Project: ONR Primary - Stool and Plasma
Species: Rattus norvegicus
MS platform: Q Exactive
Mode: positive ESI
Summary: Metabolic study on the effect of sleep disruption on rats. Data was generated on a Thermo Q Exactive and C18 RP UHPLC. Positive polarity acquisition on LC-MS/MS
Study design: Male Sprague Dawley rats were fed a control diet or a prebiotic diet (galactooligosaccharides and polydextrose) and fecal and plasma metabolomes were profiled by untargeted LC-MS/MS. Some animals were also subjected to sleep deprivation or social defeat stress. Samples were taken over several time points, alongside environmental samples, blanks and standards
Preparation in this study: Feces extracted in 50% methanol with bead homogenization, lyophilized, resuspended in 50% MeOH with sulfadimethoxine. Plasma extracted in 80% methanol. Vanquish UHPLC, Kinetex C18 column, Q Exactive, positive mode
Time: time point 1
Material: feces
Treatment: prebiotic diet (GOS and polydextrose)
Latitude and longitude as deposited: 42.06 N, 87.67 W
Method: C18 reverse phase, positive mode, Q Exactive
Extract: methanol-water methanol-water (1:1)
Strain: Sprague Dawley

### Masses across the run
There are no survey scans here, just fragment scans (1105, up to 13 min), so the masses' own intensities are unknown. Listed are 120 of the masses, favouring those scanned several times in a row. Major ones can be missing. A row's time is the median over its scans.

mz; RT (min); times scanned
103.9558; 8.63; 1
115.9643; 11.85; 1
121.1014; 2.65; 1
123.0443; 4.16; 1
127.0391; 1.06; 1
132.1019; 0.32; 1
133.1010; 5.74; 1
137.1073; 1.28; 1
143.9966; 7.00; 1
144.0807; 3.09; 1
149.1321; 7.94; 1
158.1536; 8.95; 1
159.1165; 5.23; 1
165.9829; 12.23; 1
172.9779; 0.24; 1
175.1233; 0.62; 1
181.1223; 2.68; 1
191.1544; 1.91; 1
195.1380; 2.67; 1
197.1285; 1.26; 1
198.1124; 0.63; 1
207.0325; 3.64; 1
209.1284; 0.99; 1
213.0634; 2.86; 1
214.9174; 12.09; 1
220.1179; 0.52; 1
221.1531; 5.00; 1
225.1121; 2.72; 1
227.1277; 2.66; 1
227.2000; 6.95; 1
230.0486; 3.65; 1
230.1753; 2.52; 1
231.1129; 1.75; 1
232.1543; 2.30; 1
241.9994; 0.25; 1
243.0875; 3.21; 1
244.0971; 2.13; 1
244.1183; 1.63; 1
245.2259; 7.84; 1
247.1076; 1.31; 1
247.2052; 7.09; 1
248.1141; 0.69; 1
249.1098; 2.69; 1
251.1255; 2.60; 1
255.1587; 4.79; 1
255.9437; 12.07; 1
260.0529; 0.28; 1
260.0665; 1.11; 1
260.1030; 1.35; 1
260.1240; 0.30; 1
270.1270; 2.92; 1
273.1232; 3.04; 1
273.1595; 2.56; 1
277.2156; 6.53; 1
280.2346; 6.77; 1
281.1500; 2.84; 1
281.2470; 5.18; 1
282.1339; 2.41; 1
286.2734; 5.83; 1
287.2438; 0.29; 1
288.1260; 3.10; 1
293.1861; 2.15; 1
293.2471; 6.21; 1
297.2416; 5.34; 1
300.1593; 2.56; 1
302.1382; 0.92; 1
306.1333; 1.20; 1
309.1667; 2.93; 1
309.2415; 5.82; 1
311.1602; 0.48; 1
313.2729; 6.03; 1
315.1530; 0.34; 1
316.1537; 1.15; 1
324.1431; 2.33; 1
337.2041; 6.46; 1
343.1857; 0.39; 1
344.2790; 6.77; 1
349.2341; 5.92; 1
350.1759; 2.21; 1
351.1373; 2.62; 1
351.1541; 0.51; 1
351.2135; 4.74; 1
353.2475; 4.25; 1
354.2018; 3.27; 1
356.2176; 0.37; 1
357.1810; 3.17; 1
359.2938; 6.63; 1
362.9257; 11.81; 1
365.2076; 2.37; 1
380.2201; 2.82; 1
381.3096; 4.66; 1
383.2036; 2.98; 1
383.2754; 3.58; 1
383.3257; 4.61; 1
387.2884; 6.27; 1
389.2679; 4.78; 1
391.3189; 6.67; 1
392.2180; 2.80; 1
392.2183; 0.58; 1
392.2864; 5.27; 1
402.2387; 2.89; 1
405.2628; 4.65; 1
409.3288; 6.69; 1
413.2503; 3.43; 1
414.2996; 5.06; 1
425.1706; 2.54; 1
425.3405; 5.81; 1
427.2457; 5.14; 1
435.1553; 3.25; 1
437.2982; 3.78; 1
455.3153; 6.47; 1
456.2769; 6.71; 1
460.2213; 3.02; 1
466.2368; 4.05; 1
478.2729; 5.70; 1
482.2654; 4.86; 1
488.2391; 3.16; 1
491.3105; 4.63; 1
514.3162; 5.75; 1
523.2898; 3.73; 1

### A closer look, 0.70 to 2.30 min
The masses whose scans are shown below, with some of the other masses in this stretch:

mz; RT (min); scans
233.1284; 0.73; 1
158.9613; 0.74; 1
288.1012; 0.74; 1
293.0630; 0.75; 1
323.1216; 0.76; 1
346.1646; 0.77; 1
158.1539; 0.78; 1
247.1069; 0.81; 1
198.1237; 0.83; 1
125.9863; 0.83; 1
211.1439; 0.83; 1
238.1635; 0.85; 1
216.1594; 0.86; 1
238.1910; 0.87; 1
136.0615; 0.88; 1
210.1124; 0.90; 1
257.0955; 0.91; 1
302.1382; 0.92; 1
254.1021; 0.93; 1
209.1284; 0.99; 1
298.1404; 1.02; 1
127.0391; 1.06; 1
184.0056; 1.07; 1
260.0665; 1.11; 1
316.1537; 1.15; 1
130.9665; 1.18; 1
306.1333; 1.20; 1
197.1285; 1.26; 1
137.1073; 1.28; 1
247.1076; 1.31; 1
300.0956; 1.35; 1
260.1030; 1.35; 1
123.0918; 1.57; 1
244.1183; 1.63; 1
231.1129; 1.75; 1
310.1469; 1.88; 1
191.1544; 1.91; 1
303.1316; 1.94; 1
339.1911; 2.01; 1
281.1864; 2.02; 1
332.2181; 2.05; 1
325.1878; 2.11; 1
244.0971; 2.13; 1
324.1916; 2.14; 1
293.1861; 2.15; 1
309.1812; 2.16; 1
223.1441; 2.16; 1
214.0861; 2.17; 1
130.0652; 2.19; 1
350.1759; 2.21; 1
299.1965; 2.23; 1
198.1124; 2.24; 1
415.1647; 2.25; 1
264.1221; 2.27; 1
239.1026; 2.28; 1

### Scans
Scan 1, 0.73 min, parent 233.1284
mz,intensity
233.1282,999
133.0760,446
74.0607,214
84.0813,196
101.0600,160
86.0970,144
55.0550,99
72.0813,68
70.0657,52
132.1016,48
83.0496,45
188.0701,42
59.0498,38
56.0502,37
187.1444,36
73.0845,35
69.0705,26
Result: Tentative composition C13H17N2O2+. A better scan would help confirm this. (p = 0.71).
Peak assignments: m/z 233.1282 precursor; m/z 188.0701 C11H10NO2+ (loss of C2H7N); m/z 133.0760 C8H9N2+; m/z 101.0600 C5H9O2+; m/z 86.0970 C5H12N+; m/z 84.0813 C5H10N+; m/z 83.0496 C5H7O+; m/z 74.0607 C3H8NO+; m/z 72.0813 C4H10N+; m/z 70.0657 C4H8N+; m/z 69.0705 C5H9+; m/z 59.0498 C3H7O+; m/z 56.0502 C3H6N+; m/z 55.0550 C4H7+

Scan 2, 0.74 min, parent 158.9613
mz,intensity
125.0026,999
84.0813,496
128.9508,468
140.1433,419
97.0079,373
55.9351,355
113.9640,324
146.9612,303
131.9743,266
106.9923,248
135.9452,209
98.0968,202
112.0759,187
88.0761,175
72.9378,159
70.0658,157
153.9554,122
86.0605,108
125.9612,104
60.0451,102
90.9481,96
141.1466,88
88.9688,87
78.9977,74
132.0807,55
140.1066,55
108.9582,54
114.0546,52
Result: Likely salt cluster ion. A better scan would help confirm this. (p = 0.94)

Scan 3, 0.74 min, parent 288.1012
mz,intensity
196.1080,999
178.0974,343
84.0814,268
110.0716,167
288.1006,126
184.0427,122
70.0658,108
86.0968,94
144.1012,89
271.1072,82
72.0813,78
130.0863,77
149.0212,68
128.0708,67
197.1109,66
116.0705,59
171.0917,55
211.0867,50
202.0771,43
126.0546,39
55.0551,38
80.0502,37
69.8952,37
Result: By mass alone: 171.0917 C11H11N2+, 130.0863 C6H12NO2+, 128.0708 C6H10NO2+, 116.0705 C5H10NO2+, 110.0716 C5H8N3+, 86.0968 C5H12N+, 84.0814 C5H10N+, 72.0813 C4H10N+, 70.0658 C4H8N+. Ranked ion formulas (unconfirmed): C11H18N3O4S+ 0.19.

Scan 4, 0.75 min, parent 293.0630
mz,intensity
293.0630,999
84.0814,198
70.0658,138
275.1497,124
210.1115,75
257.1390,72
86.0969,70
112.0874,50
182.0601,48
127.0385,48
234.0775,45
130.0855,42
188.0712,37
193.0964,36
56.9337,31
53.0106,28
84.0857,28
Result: By mass alone: 86.0969 C5H12N+, 84.0814 C5H10N+, 70.0658 C4H8N+.

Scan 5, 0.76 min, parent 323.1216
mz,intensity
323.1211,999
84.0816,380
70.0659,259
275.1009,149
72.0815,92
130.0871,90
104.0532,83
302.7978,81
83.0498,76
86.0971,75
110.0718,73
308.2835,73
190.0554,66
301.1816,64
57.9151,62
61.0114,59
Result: Tentative composition C13H20N2NaO6+. Another ion of the same compound would help confirm this. (p = 0.63).
Peak assignments: m/z 323.1211 precursor; m/z 275.1009 C12H16N2NaO4+ (loss of CH4O2); m/z 130.0871 C6H12NO2+; m/z 86.0971 C5H12N+; m/z 84.0816 C5H10N+; m/z 83.0498 C5H7O+; m/z 72.0815 C4H10N+; m/z 70.0659 C4H8N+

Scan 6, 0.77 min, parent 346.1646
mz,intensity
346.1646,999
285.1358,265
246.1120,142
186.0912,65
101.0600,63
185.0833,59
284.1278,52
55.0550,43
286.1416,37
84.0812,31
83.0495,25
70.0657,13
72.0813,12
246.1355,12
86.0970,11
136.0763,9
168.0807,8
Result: Ranked ion formulas (unconfirmed): C19H24NO5+ 0.88. Assuming C19H24NO5+: fragments: 284.1278 C17H18NO3+, 246.1120 C14H16NO3+, 186.0912 C12H12NO+, 101.0600 C5H9O2+, 86.0970 C5H12N+, 84.0812 C5H10N+, 83.0495 C5H7O+, 72.0813 C4H10N+, 70.0657 C4H8N+, 55.0550 C4H7+.

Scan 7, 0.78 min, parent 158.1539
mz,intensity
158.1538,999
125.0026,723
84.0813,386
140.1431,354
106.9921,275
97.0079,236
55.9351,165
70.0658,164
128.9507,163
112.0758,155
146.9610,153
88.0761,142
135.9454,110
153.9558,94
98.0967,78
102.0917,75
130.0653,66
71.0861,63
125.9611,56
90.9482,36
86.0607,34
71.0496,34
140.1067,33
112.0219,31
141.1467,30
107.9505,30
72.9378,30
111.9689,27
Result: Tentative composition C9H20NO+.

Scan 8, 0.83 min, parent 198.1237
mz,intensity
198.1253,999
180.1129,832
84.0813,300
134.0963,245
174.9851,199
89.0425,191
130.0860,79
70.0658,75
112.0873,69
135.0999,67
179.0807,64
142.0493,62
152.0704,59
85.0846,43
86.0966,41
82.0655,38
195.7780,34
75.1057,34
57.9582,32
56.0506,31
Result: Ion C9H16N3O2+, likely [M+H]+ of C9H15N3O2; structure open. (p = 0.81).
Possible structures for C9H15N3O2 [M+H]+ (probability): O=C(O)CCCNCCc1cnc[nH]1 (in silico) (19%); none of these (81%)
Peak assignments: m/z 198.1253 precursor; m/z 180.1129 C9H14N3O+ (loss of H2O); m/z 152.0704 C8H10NO2+ (loss of CH6N2); m/z 130.0860 C6H12NO2+ (loss of C3H4N2); m/z 112.0873 C5H10N3+ (loss of C4H6O2); m/z 86.0966 C5H12N+; m/z 84.0813 C5H10N+; m/z 82.0655 C5H8N+; m/z 70.0658 C4H8N+

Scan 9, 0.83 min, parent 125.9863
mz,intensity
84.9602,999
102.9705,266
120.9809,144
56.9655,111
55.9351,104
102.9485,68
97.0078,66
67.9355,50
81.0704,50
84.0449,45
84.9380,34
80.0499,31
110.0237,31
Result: Probably not a sample metabolite as such: calcium adduct ion, CaC3H4NO2+. (p = 0.65)

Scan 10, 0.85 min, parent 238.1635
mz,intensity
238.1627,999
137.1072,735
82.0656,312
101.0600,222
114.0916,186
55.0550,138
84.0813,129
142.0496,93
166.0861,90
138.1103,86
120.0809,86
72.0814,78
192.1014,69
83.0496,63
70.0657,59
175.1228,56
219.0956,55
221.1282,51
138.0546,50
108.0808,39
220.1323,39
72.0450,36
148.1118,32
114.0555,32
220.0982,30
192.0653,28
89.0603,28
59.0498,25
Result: By mass alone: 120.0809 C8H10N+, 108.0808 C7H10N+, 84.0813 C5H10N+, 82.0656 C5H8N+, 72.0814 C4H10N+, 70.0657 C4H8N+.

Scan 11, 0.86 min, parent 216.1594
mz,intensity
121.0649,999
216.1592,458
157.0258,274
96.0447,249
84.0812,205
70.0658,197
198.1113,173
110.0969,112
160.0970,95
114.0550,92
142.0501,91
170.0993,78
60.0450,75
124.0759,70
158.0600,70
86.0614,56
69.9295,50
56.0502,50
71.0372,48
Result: Ion C11H22NO3+, likely [M+H]+ of C11H21NO3; structure open. (p = 0.83).
Possible structures for C11H21NO3 [M+H]+ (probability): CC(=O)CC(C)NC(CC(C)C)C(=O)O (7%); CCC=CCCCNC(C(=O)O)C(C)O (5%); CCC(C)C(NC(C)CC(C)=O)C(=O)O (3%); none of these (85%)
Peak assignments: m/z 216.1592 precursor; m/z 160.0970 C7H14NO3+ (loss of C4H8); m/z 121.0649 C8H9O+; m/z 114.0550 C5H8NO2+; m/z 110.0969 C7H12N+; m/z 96.0447 C5H6NO+; m/z 84.0812 C5H10N+; m/z 70.0658 C4H8N+; m/z 60.0450 C2H6NO+; m/z 56.0502 C3H6N+

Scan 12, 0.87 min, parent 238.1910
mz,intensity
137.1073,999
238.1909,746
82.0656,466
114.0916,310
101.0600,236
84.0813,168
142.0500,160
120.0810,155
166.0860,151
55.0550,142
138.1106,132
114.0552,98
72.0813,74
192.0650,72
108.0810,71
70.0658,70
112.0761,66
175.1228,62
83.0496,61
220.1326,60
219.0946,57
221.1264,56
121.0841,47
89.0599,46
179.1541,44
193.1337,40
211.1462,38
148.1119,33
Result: By mass alone: 137.1073 C8H13N2+, 120.0810 C8H10N+, 114.0916 C6H12NO+, 112.0761 C6H10NO+, 108.0810 C7H10N+, 84.0813 C5H10N+, 83.0496 C5H7O+, 82.0656 C5H8N+, 72.0813 C4H10N+, 70.0658 C4H8N+. Ranked ion formulas (unconfirmed): C13H24N3O+ 0.29.

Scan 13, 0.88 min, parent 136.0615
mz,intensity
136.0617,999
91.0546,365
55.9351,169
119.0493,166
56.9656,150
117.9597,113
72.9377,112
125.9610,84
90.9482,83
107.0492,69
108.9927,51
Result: Tentative composition C5H6N5+. A better scan would help confirm this.

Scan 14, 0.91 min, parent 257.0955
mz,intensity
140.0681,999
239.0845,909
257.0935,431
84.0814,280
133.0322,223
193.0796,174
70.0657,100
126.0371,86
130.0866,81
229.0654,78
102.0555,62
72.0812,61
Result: Neutral losses: H2O to 239.0845, CH2O2 + H2O to 193.0796. By mass alone: 130.0866 C6H12NO2+, 102.0555 C4H8NO2+, 84.0814 C5H10N+, 72.0812 C4H10N+, 70.0657 C4H8N+.

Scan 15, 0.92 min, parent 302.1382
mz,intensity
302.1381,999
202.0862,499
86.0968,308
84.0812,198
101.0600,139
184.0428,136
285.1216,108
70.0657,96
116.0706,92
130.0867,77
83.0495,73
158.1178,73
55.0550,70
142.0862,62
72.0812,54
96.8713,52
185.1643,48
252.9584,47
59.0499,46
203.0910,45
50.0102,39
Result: Tentative composition C17H20NO4+. This spectrum alone may not be enough to confirm it. (p = 0.80).
Possible structures for C17H19NO4 [M+H]+ (probability): CC(=O)C(=Cc1ccc2c(c1)OCO2)C(=O)N1CCCCC1 (in silico) (11%); none of these (89%)
Peak assignments: m/z 302.1381 precursor; m/z 202.0862 C12H12NO2+; m/z 142.0862 C7H12NO2+; m/z 130.0867 C6H12NO2+; m/z 116.0706 C5H10NO2+; m/z 101.0600 C5H9O2+; m/z 86.0968 C5H12N+; m/z 84.0812 C5H10N+; m/z 83.0495 C5H7O+; m/z 72.0812 C4H10N+; m/z 70.0657 C4H8N+; m/z 59.0499 C3H7O+; m/z 55.0550 C4H7+

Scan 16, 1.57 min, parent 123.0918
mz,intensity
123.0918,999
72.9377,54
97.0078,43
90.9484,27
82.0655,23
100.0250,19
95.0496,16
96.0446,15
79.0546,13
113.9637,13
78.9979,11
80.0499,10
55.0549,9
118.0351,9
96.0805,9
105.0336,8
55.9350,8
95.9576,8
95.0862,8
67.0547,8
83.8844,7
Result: Tentative composition C7H11N2+.

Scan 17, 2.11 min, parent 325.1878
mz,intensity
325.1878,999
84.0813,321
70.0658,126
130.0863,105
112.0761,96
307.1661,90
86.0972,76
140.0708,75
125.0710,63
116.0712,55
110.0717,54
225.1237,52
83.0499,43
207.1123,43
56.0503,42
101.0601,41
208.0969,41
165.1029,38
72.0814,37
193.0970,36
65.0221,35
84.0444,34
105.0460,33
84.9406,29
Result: By mass alone: 165.1029 C9H13N2O+, 140.0708 C7H10NO2+, 130.0863 C6H12NO2+, 125.0710 C6H9N2O+, 116.0712 C5H10NO2+, 112.0761 C6H10NO+, 101.0601 C5H9O2+, 84.0813 C5H10N+, 84.0444 C4H6NO+, 83.0499 C5H7O+, 72.0814 C4H10N+, 70.0658 C4H8N+.

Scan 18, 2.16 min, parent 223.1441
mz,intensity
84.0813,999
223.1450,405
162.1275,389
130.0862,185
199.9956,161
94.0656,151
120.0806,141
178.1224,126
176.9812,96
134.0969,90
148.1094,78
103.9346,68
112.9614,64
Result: Tentative composition C12H19N2O2+. This spectrum alone may not be enough to confirm it. (p = 0.84).
Possible structures for C12H19N2O2 [M]+ (probability): 2-amino-6-(3-methylpyridin-1-ium-1-yl)hexanoic acid, Cc1ccc[n+](CCCCC(N)C(=O)O)c1 (27%); Cc1cc[n+](CCCCC(N)C(=O)O)cc1 (in silico) (9%); none of these (64%)
Peak assignments: m/z 223.1450 precursor; m/z 178.1224 C11H16NO+ (loss of CH3NO); m/z 162.1275 C11H16N+ (loss of CH3NO2); m/z 134.0969 C9H12N+ (loss of C3H7NO2); m/z 130.0862 C6H12NO2+ (loss of C6H7N); m/z 120.0806 C8H10N+; m/z 94.0656 C6H8N+; m/z 84.0813 C5H10N+

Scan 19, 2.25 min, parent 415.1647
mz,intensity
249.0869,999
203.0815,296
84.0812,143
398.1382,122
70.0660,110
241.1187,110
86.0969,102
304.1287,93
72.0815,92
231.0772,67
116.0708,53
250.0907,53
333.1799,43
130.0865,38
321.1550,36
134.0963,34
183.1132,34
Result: Neutral losses: NH3 to 398.1382. By mass alone: 116.0708 C5H10NO2+, 86.0969 C5H12N+, 84.0812 C5H10N+, 72.0815 C4H10N+. Ranked ion formulas (unconfirmed): C17H27N4O6S+ 0.35.

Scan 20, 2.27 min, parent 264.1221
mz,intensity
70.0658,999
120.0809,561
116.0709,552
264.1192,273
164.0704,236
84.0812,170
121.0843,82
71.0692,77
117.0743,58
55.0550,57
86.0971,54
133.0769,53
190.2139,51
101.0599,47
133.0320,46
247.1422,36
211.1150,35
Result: Ion C14H18NO4+, likely [M+H]+ of C14H17NO4; structure open. (p = 0.82).
Peak assignments: m/z 164.0704 C9H10NO2+; m/z 120.0809 C8H10N+; m/z 116.0709 C5H10NO2+; m/z 101.0599 C5H9O2+; m/z 86.0971 C5H12N+; m/z 84.0812 C5H10N+; m/z 70.0658 C4H8N+; m/z 55.0550 C4H7+

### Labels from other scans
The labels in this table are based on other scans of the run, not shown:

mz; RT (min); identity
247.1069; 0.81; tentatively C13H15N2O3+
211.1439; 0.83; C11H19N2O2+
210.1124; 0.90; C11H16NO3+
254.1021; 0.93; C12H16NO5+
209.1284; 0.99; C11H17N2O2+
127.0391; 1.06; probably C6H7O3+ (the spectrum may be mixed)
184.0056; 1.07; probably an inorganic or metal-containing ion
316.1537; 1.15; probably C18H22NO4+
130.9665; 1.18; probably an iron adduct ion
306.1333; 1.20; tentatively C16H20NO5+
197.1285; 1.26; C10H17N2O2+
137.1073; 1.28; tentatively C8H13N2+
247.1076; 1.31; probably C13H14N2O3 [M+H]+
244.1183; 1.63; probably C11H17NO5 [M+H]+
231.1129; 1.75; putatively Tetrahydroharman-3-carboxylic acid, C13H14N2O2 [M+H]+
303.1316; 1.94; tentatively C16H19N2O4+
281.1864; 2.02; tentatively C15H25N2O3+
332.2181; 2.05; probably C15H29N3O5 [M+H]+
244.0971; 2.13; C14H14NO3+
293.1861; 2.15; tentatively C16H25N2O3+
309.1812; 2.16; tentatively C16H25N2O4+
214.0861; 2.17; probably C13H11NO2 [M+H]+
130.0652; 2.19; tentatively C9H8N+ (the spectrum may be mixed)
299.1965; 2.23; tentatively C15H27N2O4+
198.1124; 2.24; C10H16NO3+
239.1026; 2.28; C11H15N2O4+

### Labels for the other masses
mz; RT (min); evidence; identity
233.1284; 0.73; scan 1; tentatively C13H17N2O2+
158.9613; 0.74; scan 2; probably a salt cluster ion
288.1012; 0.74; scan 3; not assigned
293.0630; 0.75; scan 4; not assigned
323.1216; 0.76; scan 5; tentatively C13H20N2NaO6+
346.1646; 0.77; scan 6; not assigned
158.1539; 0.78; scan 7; tentatively C9H20NO+
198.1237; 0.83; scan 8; probably C9H15N3O2 [M+H]+
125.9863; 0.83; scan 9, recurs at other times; probably a calcium adduct ion (perhaps background, or a peak's tail)
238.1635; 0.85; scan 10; not assigned
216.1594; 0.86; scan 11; probably C11H21NO3 [M+H]+
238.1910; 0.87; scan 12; not assigned
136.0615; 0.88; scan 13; tentatively C5H6N5+
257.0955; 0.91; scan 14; not assigned
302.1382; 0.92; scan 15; tentatively C17H20NO4+
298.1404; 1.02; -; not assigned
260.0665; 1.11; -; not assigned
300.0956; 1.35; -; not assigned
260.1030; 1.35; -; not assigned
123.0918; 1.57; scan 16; tentatively C7H11N2+
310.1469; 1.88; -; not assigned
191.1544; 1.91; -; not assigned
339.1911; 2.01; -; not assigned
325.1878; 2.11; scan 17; not assigned
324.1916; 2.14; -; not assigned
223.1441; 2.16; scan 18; tentatively C12H19N2O2+
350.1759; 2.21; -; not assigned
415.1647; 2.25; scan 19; not assigned
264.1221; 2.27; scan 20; probably C14H17NO4 [M+H]+